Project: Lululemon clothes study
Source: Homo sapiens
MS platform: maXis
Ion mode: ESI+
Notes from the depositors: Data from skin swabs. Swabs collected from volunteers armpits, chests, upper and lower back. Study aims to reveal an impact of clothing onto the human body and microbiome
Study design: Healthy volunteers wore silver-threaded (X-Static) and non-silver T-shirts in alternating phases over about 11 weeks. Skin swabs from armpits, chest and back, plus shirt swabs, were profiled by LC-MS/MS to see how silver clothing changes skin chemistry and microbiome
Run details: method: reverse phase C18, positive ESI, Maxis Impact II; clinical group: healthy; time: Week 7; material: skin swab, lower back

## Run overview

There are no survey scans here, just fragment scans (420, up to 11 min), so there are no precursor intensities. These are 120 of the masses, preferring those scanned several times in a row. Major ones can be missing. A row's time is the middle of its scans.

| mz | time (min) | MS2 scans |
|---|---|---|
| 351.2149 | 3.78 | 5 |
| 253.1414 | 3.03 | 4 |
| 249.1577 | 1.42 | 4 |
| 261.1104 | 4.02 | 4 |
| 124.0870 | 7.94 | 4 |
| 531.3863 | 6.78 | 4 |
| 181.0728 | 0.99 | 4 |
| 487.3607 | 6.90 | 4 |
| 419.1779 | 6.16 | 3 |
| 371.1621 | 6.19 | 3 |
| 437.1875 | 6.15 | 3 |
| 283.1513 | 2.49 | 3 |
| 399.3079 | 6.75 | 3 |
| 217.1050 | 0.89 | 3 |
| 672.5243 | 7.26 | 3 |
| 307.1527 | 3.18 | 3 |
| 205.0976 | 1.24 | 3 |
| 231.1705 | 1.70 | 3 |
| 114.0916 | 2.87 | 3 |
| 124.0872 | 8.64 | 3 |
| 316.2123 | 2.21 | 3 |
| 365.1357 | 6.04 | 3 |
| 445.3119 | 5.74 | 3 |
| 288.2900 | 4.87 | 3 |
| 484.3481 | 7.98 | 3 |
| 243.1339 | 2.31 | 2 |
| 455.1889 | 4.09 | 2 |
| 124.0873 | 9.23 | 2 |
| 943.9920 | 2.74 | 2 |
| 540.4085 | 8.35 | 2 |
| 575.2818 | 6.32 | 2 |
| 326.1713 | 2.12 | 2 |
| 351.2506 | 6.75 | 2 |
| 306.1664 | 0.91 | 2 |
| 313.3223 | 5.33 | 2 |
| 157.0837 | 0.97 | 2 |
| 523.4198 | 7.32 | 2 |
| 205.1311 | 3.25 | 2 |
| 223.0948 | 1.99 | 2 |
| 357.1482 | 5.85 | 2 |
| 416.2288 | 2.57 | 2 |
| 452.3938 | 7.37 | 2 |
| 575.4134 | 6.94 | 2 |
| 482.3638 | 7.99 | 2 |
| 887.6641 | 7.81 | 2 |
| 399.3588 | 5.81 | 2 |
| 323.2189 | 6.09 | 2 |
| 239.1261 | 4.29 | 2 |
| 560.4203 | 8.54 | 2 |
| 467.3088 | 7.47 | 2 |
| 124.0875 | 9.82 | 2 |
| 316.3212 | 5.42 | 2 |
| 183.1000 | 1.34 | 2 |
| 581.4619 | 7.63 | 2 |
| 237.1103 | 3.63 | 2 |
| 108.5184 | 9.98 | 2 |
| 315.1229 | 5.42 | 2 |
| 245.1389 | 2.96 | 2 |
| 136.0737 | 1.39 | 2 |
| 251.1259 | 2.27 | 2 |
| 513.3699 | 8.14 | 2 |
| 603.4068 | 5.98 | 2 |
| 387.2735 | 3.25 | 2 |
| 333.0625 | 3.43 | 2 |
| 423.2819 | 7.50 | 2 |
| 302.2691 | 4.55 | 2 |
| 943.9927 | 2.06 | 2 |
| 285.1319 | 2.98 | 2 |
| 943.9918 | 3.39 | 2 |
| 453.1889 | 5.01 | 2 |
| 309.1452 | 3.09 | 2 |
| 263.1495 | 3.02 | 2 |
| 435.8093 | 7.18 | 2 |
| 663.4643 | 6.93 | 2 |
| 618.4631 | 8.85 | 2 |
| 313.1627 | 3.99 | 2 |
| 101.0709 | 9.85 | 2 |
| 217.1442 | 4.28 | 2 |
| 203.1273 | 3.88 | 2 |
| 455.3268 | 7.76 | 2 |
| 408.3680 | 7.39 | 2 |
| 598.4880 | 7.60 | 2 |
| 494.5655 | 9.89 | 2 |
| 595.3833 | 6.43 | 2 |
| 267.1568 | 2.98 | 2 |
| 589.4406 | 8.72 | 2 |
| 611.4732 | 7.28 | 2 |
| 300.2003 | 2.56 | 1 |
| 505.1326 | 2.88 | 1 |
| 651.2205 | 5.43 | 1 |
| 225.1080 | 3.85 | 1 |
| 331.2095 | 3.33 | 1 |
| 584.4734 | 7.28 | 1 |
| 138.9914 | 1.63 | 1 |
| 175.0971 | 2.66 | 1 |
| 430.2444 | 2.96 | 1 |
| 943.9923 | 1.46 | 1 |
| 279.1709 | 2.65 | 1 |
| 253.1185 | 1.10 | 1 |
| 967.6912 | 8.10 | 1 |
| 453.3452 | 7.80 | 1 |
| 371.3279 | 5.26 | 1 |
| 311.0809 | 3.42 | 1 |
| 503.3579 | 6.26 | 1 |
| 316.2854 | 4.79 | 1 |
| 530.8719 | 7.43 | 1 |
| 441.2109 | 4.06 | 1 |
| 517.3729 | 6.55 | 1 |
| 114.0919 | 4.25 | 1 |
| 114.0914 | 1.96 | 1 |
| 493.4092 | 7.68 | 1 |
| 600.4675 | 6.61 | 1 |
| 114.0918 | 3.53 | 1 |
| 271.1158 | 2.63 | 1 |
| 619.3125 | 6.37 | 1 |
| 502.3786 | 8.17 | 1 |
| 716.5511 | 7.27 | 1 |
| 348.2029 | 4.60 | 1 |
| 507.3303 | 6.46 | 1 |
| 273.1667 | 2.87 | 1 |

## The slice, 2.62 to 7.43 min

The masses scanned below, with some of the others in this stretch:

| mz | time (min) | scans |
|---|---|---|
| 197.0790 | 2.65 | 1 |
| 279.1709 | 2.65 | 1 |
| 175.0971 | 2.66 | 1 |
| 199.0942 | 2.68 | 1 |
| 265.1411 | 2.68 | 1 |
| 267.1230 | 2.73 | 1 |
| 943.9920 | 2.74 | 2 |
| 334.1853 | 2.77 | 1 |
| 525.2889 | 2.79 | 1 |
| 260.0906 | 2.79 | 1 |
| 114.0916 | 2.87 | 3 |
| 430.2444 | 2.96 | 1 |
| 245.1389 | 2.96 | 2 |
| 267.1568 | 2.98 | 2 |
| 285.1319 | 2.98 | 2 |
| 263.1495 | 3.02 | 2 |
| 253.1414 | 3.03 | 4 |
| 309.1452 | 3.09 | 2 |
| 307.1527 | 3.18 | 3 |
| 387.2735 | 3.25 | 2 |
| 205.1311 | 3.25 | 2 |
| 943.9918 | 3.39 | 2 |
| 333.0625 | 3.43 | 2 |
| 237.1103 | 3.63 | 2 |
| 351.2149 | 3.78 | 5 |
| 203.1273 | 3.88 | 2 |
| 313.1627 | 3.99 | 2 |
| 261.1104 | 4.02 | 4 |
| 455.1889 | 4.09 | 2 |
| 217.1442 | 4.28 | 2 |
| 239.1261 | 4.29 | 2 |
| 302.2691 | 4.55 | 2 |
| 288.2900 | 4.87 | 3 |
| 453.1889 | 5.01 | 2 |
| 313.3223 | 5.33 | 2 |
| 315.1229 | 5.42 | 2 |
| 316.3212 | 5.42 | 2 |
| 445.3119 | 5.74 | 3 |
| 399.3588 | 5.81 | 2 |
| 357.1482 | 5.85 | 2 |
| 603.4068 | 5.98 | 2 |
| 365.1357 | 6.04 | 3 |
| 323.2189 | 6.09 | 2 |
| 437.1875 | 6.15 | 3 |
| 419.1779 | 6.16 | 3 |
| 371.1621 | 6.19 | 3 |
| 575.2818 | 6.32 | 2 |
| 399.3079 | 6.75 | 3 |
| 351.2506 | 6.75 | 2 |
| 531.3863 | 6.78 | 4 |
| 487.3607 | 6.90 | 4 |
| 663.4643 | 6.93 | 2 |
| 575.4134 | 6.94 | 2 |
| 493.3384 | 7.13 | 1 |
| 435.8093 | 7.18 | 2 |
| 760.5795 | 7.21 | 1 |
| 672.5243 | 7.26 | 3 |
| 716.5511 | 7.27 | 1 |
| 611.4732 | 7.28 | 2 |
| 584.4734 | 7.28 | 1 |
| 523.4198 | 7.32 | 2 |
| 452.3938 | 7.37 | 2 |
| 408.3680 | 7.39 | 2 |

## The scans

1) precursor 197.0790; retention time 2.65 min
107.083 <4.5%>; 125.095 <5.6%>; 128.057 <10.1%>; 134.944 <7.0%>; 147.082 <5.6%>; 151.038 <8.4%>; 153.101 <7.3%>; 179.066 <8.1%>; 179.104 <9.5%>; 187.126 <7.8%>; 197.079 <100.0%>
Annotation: Composition C8H14NaO4+; not identified further. This ion alone may not settle the call.

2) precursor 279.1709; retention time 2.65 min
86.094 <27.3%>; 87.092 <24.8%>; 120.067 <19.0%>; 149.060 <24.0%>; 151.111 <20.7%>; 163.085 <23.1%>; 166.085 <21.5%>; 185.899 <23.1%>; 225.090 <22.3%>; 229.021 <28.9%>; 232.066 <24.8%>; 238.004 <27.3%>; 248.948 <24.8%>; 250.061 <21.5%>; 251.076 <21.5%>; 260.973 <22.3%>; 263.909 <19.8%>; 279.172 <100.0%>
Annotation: Composition C15H23N2O3+; not identified further. A better scan would help confirm this.

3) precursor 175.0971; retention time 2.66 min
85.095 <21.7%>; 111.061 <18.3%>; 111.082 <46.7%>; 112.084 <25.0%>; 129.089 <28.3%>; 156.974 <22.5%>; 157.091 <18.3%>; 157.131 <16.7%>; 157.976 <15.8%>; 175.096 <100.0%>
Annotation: Ion C8H15O4+, likely [M+H]+ of C8H14O4; structure open.

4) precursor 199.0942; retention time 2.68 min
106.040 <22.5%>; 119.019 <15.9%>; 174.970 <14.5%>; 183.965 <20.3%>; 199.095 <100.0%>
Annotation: Composition C8H16NaO4+; not identified further. This ion alone may not settle the call.

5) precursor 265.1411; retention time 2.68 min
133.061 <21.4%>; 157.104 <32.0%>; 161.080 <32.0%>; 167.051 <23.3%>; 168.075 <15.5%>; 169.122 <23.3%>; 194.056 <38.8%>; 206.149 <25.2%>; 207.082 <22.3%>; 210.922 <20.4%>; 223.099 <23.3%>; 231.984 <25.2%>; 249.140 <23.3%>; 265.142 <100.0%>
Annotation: Best ion formula, uncertain: C15H21O4+. A better scan would help confirm this.

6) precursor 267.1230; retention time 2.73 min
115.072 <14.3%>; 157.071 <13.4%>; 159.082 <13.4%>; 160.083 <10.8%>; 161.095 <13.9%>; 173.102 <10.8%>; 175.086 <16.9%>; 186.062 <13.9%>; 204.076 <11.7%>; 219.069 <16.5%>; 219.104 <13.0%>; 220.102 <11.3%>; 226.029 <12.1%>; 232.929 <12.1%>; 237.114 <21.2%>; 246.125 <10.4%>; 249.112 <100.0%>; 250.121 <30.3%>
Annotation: Best ion formula, uncertain: C14H19O5+. A better scan would help confirm this. Estimated probability 0.80.
Peaks: 249.112 C14H17O4+ (loss of H2O) | 237.114 C13H17O4+ (loss of CH2O) | 219.104 C13H15O3+ (loss of CH4O2) | 161.095 C11H13O+ (loss of C3H6O4) | 159.082 C11H11O+ (loss of C3H8O4)

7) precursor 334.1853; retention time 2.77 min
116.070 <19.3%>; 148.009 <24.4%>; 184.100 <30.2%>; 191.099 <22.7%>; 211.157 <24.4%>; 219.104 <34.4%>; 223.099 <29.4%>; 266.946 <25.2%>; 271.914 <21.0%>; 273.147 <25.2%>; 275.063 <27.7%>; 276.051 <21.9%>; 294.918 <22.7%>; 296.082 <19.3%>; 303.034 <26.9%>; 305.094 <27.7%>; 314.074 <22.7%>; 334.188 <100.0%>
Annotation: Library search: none. No formula scored well. Low-mass fragments fit 116.070 C5H10NO2+.

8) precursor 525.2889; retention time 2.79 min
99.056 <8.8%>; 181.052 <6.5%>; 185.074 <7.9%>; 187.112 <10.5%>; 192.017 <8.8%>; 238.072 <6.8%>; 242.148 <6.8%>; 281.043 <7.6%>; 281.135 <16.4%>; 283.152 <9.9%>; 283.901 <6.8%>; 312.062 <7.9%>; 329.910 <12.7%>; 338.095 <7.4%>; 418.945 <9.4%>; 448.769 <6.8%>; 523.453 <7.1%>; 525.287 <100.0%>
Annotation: Composition C22H46NaO12+; not identified further. This ion alone may not settle the call.

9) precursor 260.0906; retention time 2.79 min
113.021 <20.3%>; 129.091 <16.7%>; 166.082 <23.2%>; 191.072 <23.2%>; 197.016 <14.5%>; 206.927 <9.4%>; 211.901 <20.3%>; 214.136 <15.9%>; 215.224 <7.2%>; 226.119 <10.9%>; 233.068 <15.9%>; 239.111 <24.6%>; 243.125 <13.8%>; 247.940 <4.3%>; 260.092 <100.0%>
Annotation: Composition C12H15NNaO4+; not identified further. This ion alone may not settle the call.

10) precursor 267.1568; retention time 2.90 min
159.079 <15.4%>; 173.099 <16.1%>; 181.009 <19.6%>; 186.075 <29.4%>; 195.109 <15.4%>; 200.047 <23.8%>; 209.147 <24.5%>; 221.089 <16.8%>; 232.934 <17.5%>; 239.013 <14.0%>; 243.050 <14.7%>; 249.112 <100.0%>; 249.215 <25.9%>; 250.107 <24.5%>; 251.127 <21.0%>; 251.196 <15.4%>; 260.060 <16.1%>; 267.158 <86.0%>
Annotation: Best ion formula, uncertain: C15H23O4+. A better scan would help confirm this. Much of the strong signal is not assigned to this ion.

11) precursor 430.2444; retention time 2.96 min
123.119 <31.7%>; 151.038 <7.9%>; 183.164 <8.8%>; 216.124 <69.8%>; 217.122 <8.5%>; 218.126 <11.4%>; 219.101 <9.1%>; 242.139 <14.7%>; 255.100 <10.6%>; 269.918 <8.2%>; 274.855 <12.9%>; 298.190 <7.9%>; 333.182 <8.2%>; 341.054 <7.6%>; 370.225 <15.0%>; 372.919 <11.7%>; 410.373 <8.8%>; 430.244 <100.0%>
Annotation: Tentatively COC(=O)CCC(=O)OCCN1C(C)(C)CC(OC(=O)CCC(=O)OC)CC1(C)C (C21H35NO8, [M+H]+). Estimated probability 0.62. Likely class: Carboxylic acids and derivatives. A better scan would help confirm this.
Ranked candidates for C21H35NO8 [M+H]+: COC(=O)CCC(=O)OCCN1C(C)(C)CC(OC(=O)CCC(=O)OC)CC1(C)C: 0.62 | none of these: 0.38
Peaks: 430.244 C21H36NO8+ precursor | 370.225 C19H32NO6+ (loss of C2H4O2) | 242.139 C12H20NO4+ (loss of C9H16O4) | 219.101 C13H15O3+ | 217.122 C14H17O2+ | 216.124 C10H18NO4+ | 151.038 C8H7O3+

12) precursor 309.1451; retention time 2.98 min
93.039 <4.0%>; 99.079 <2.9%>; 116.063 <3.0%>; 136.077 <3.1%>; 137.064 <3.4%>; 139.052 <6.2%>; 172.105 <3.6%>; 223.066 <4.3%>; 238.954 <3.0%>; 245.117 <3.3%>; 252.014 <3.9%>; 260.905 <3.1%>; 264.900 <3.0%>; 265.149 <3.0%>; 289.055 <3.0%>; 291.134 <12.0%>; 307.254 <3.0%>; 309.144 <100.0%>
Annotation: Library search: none. No formula scored well. Mass differences fit H2O to 291.134.

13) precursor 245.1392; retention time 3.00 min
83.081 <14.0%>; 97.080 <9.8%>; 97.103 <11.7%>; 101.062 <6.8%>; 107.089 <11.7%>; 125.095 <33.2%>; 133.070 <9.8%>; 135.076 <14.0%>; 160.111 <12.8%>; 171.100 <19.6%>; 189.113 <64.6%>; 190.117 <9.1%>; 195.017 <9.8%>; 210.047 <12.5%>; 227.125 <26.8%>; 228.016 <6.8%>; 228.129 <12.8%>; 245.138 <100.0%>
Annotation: Composition C12H21O5+; not identified further. A better scan would help confirm this. Estimated probability 0.94.
Peaks: 245.138 C12H21O5+ precursor | 189.113 C9H17O4+ (loss of C3H4O) | 171.100 C9H15O3+ (loss of C3H6O2) | 125.095 C8H13O+ (loss of C4H8O4) | 101.062 C5H9O2+ (loss of C7H12O3) | 97.103 C7H13+ (loss of C5H8O5)

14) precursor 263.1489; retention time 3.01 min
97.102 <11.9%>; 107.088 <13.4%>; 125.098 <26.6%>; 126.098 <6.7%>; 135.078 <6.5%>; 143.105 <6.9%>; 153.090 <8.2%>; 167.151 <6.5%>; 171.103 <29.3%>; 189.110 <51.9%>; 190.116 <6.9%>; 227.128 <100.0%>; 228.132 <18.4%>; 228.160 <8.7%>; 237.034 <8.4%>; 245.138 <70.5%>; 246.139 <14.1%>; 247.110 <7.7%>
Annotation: Best ion formula, uncertain: C12H23O6+. A better scan would help confirm this. Estimated probability 0.84.
Peaks: 245.138 C12H21O5+ (loss of H2O) | 227.128 C12H19O4+ (loss of 2 H2O) | 171.103 C9H15O3+ (loss of C3H8O3) | 153.090 C9H13O2+ | 143.105 C8H15O2+ (loss of C4H8O4) | 125.098 C8H13O+ (loss of C4H10O5) | 97.102 C7H13+ (loss of C5H10O6)

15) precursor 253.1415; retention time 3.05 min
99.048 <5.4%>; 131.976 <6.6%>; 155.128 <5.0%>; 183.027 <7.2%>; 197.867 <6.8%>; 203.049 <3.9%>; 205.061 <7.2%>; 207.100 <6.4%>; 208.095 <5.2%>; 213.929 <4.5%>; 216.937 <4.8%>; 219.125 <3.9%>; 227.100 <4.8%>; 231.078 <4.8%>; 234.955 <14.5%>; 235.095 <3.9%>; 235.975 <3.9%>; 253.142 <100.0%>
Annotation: Best ion formula, uncertain: C12H22NaO4+. A better scan would help confirm this.

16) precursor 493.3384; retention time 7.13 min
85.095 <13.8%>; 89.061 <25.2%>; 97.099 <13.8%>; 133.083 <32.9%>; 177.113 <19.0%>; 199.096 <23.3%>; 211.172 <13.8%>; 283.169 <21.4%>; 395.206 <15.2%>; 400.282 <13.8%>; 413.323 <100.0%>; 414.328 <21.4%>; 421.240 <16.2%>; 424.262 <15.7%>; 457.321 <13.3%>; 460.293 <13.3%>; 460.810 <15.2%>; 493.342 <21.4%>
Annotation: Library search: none. No formula scored well. Mass differences fit 2 H2O to 457.321. Low-mass fragments fit 97.099 C7H13+, 89.061 C4H9O2+. Often a marker: 89.061 (polyethylene glycol unit); isomers are possible.

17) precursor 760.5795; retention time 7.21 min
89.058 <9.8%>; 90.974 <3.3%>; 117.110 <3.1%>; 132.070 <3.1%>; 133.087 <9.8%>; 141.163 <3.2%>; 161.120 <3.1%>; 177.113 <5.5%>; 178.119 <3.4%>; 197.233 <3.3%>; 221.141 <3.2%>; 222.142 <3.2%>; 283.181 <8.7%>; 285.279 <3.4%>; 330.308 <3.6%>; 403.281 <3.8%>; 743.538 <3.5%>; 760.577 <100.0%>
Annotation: Best ion formula, uncertain: C38H82NO13+. A better scan would help confirm this. Estimated probability 0.70.
Peaks: 760.577 C38H82NO13+ precursor | 403.281 C25H39O4+ | 285.279 C18H37O2+ | 177.113 C8H17O4+ | 141.163 C10H21+ | 133.087 C6H13O3+

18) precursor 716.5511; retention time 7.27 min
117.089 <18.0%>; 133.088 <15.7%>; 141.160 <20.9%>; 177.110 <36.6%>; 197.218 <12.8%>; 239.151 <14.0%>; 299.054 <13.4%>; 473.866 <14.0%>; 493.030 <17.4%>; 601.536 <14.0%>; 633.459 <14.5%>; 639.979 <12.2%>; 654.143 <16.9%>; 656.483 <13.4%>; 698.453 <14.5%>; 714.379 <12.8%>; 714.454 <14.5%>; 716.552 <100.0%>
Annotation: Best ion formula, uncertain: C36H78NO12+. A better scan would help confirm this.

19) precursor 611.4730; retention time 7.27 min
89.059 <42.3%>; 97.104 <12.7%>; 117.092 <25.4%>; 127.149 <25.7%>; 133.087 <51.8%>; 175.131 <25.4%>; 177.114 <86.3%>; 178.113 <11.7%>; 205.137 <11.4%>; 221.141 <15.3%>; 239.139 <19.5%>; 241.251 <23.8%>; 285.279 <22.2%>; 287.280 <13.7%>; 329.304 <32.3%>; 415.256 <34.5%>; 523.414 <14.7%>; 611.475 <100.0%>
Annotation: Ion C32H67O10+, likely [M+H]+ of C32H66O10; structure open. Estimated probability 0.74.
Ranked candidates for C32H66O10 [M+H]+: CCCCCCCCCCCCCCOCCOCCOCCOCCOCCOCCOCCOCCOCCO: 0.38 | CCCCCCCCCCCCOCCCCOCCOCCOCCOCCOCCOCCOCCOCCO: 0.09 | CCCCCCCCCCCCOCCC(C)OCCOCCOCCOCCOCCOCCOCCOCCO: 0.07 | CC(C)(C)OCCCCCCCCCCCCOCCOCCOCCOCCOCCOCCOCCOCCO: 0.05 | none of these: 0.41
Peaks: 611.475 C32H67O10+ precursor | 415.256 C18H39O10+ (loss of C14H28) | 329.304 C20H41O3+ | 285.279 C18H37O2+ | 241.251 C16H33O+ | 221.141 C10H21O5+ | 177.114 C8H17O4+ | 133.087 C6H13O3+ | 127.149 C9H19+ | 117.092 C6H13O2+ | 89.059 C4H9O2+

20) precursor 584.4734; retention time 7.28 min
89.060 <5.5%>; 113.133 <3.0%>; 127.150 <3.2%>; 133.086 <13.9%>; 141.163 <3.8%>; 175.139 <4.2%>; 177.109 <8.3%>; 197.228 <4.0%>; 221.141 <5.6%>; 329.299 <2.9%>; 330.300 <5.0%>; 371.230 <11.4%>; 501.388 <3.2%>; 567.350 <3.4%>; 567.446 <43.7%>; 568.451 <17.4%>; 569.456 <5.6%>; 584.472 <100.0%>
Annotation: Best ion formula, uncertain: C30H66NO9+. A better scan would help confirm this. Estimated probability 0.86.
Ranked candidates for C30H62O9 [M+NH4]+: CCCCCCCCCCCCCCOCCOCCOCCOCCOCCOCCOCCOCCO: 0.36 | CCCCCCCCOCCOCCOCCOCCOCCOCCOCCOCCOCCCCCC: 0.04 | CCCCCCCOCCOCCOCCOCCOCCOCCOCCOCCOCCCCCCC: 0.04 | none of these: 0.56
Peaks: 584.472 C30H66NO9+ precursor | 567.446 C30H63O9+ (loss of NH3) | 371.230 C16H35O9+ | 197.228 C14H29+ | 141.163 C10H21+ | 133.086 C6H13O3+ | 113.133 C8H17+ | 89.060 C4H9O2+

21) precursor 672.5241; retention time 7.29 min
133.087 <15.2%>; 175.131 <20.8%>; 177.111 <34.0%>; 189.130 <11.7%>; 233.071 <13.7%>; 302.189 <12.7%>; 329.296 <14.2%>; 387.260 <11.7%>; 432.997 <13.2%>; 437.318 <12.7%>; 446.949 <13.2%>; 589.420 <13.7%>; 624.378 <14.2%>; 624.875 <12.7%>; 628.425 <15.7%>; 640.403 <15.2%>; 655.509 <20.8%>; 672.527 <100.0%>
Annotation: Best ion formula, uncertain: C34H74NO11+. A better scan would help confirm this.

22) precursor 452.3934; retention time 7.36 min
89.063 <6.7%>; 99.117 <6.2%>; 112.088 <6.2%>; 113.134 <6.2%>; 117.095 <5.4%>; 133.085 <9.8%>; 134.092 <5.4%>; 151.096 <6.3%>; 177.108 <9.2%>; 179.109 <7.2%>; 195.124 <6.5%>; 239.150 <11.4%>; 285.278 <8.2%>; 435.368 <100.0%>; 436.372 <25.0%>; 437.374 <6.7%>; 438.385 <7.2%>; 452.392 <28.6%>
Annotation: Best ion formula, uncertain: C24H54NO6+. This ion alone may not settle the call. Estimated probability 0.85.
Peaks: 452.392 C24H54NO6+ precursor | 435.368 C24H51O6+ (loss of NH3) | 239.150 C10H23O6+ | 195.124 C8H19O5+ | 151.096 C6H15O4+ | 113.134 C8H17+ | 99.117 C7H15+

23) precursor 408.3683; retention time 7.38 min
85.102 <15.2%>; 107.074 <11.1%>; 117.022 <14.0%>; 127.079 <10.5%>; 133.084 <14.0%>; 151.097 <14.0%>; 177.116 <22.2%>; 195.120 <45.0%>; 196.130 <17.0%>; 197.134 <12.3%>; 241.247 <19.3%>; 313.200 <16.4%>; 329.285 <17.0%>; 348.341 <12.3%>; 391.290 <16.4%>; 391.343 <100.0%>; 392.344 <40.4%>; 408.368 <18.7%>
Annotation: Best ion formula, uncertain: C22H50NO5+. This ion alone may not settle the call.

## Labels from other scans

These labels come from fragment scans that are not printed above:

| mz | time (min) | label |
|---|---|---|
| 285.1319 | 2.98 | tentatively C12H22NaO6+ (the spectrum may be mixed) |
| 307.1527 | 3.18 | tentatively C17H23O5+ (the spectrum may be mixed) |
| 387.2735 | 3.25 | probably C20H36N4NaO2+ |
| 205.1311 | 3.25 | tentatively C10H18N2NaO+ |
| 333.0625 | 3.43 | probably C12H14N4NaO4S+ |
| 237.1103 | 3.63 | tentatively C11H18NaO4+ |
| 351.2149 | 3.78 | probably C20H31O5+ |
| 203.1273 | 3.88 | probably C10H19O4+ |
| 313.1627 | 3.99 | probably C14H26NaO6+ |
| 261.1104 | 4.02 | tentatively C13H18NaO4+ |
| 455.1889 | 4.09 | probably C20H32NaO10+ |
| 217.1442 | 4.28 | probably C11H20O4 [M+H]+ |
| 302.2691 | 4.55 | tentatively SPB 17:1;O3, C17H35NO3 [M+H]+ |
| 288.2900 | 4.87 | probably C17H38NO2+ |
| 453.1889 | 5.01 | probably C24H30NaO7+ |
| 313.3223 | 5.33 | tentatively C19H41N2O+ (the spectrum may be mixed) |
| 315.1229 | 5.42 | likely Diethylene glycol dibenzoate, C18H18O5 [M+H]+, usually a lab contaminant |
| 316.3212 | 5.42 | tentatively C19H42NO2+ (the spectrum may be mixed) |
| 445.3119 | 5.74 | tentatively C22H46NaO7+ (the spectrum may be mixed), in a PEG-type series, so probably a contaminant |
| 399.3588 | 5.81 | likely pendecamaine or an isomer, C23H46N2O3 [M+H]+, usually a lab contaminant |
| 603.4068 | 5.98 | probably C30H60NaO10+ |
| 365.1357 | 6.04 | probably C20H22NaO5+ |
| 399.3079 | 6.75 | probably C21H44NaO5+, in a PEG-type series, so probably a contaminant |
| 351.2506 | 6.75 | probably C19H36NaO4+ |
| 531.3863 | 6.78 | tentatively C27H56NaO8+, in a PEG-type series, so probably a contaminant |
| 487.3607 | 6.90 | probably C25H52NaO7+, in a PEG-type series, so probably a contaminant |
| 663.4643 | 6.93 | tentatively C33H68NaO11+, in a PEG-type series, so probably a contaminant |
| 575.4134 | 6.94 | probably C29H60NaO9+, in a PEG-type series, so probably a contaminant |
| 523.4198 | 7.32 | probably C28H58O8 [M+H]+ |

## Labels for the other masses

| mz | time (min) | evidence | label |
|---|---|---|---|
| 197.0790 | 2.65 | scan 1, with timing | probably [M+Na]+ of the molecule that gives 175.0971 (C8H14O4) |
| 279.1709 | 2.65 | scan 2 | probably C15H23N2O3+ |
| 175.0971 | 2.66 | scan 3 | probably C8H14O4 [M+H]+ |
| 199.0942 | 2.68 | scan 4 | probably C8H16NaO4+ |
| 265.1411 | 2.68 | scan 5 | tentatively C15H21O4+ |
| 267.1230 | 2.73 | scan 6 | tentatively C14H19O5+ |
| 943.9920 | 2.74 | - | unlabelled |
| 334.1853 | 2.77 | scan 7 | unlabelled |
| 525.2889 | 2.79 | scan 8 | probably C22H46NaO12+ |
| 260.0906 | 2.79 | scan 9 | probably C12H15NNaO4+ |
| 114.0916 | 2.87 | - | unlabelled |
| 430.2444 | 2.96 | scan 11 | tentatively COC(=O)CCC(=O)OCCN1C(C)(C)CC(OC(=O)CCC(=O)OC)CC1(C)C, C21H35NO8 [M+H]+, usually a lab contaminant |
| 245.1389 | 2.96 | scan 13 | probably C12H21O5+ |
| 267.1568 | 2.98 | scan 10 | tentatively C15H23O4+ (the spectrum may be mixed) |
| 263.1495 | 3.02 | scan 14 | tentatively C12H23O6+ |
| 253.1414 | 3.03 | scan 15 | tentatively C12H22NaO4+ |
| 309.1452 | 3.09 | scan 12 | unlabelled |
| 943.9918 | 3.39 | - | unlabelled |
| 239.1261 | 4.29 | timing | probably [M+Na]+ of the molecule that gives 217.1442 (C11H20O4) |
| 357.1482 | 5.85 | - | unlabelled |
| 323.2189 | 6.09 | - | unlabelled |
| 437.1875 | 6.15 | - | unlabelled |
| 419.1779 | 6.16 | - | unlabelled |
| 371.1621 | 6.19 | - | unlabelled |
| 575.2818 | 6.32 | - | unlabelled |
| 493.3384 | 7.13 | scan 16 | unlabelled |
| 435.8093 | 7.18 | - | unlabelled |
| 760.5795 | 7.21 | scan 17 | tentatively C38H82NO13+ |
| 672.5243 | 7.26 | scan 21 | tentatively C34H74NO11+ |
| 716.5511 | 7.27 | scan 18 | tentatively C36H78NO12+ |
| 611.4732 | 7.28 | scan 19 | probably C32H66O10 [M+H]+ |
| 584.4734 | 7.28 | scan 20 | tentatively C30H66NO9+ |
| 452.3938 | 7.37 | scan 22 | tentatively C24H54NO6+ |
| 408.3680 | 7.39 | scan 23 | tentatively C22H50NO5+ |

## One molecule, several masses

- At 2.66 min, 2 masses probably come from one molecule, C8H14O4: 175.0971 [M+H]+ and 197.0790 [M+Na]+.
- At 4.28 min, 2 masses probably come from one molecule, C11H20O4: 217.1442 [M+H]+ and 239.1261 [M+Na]+.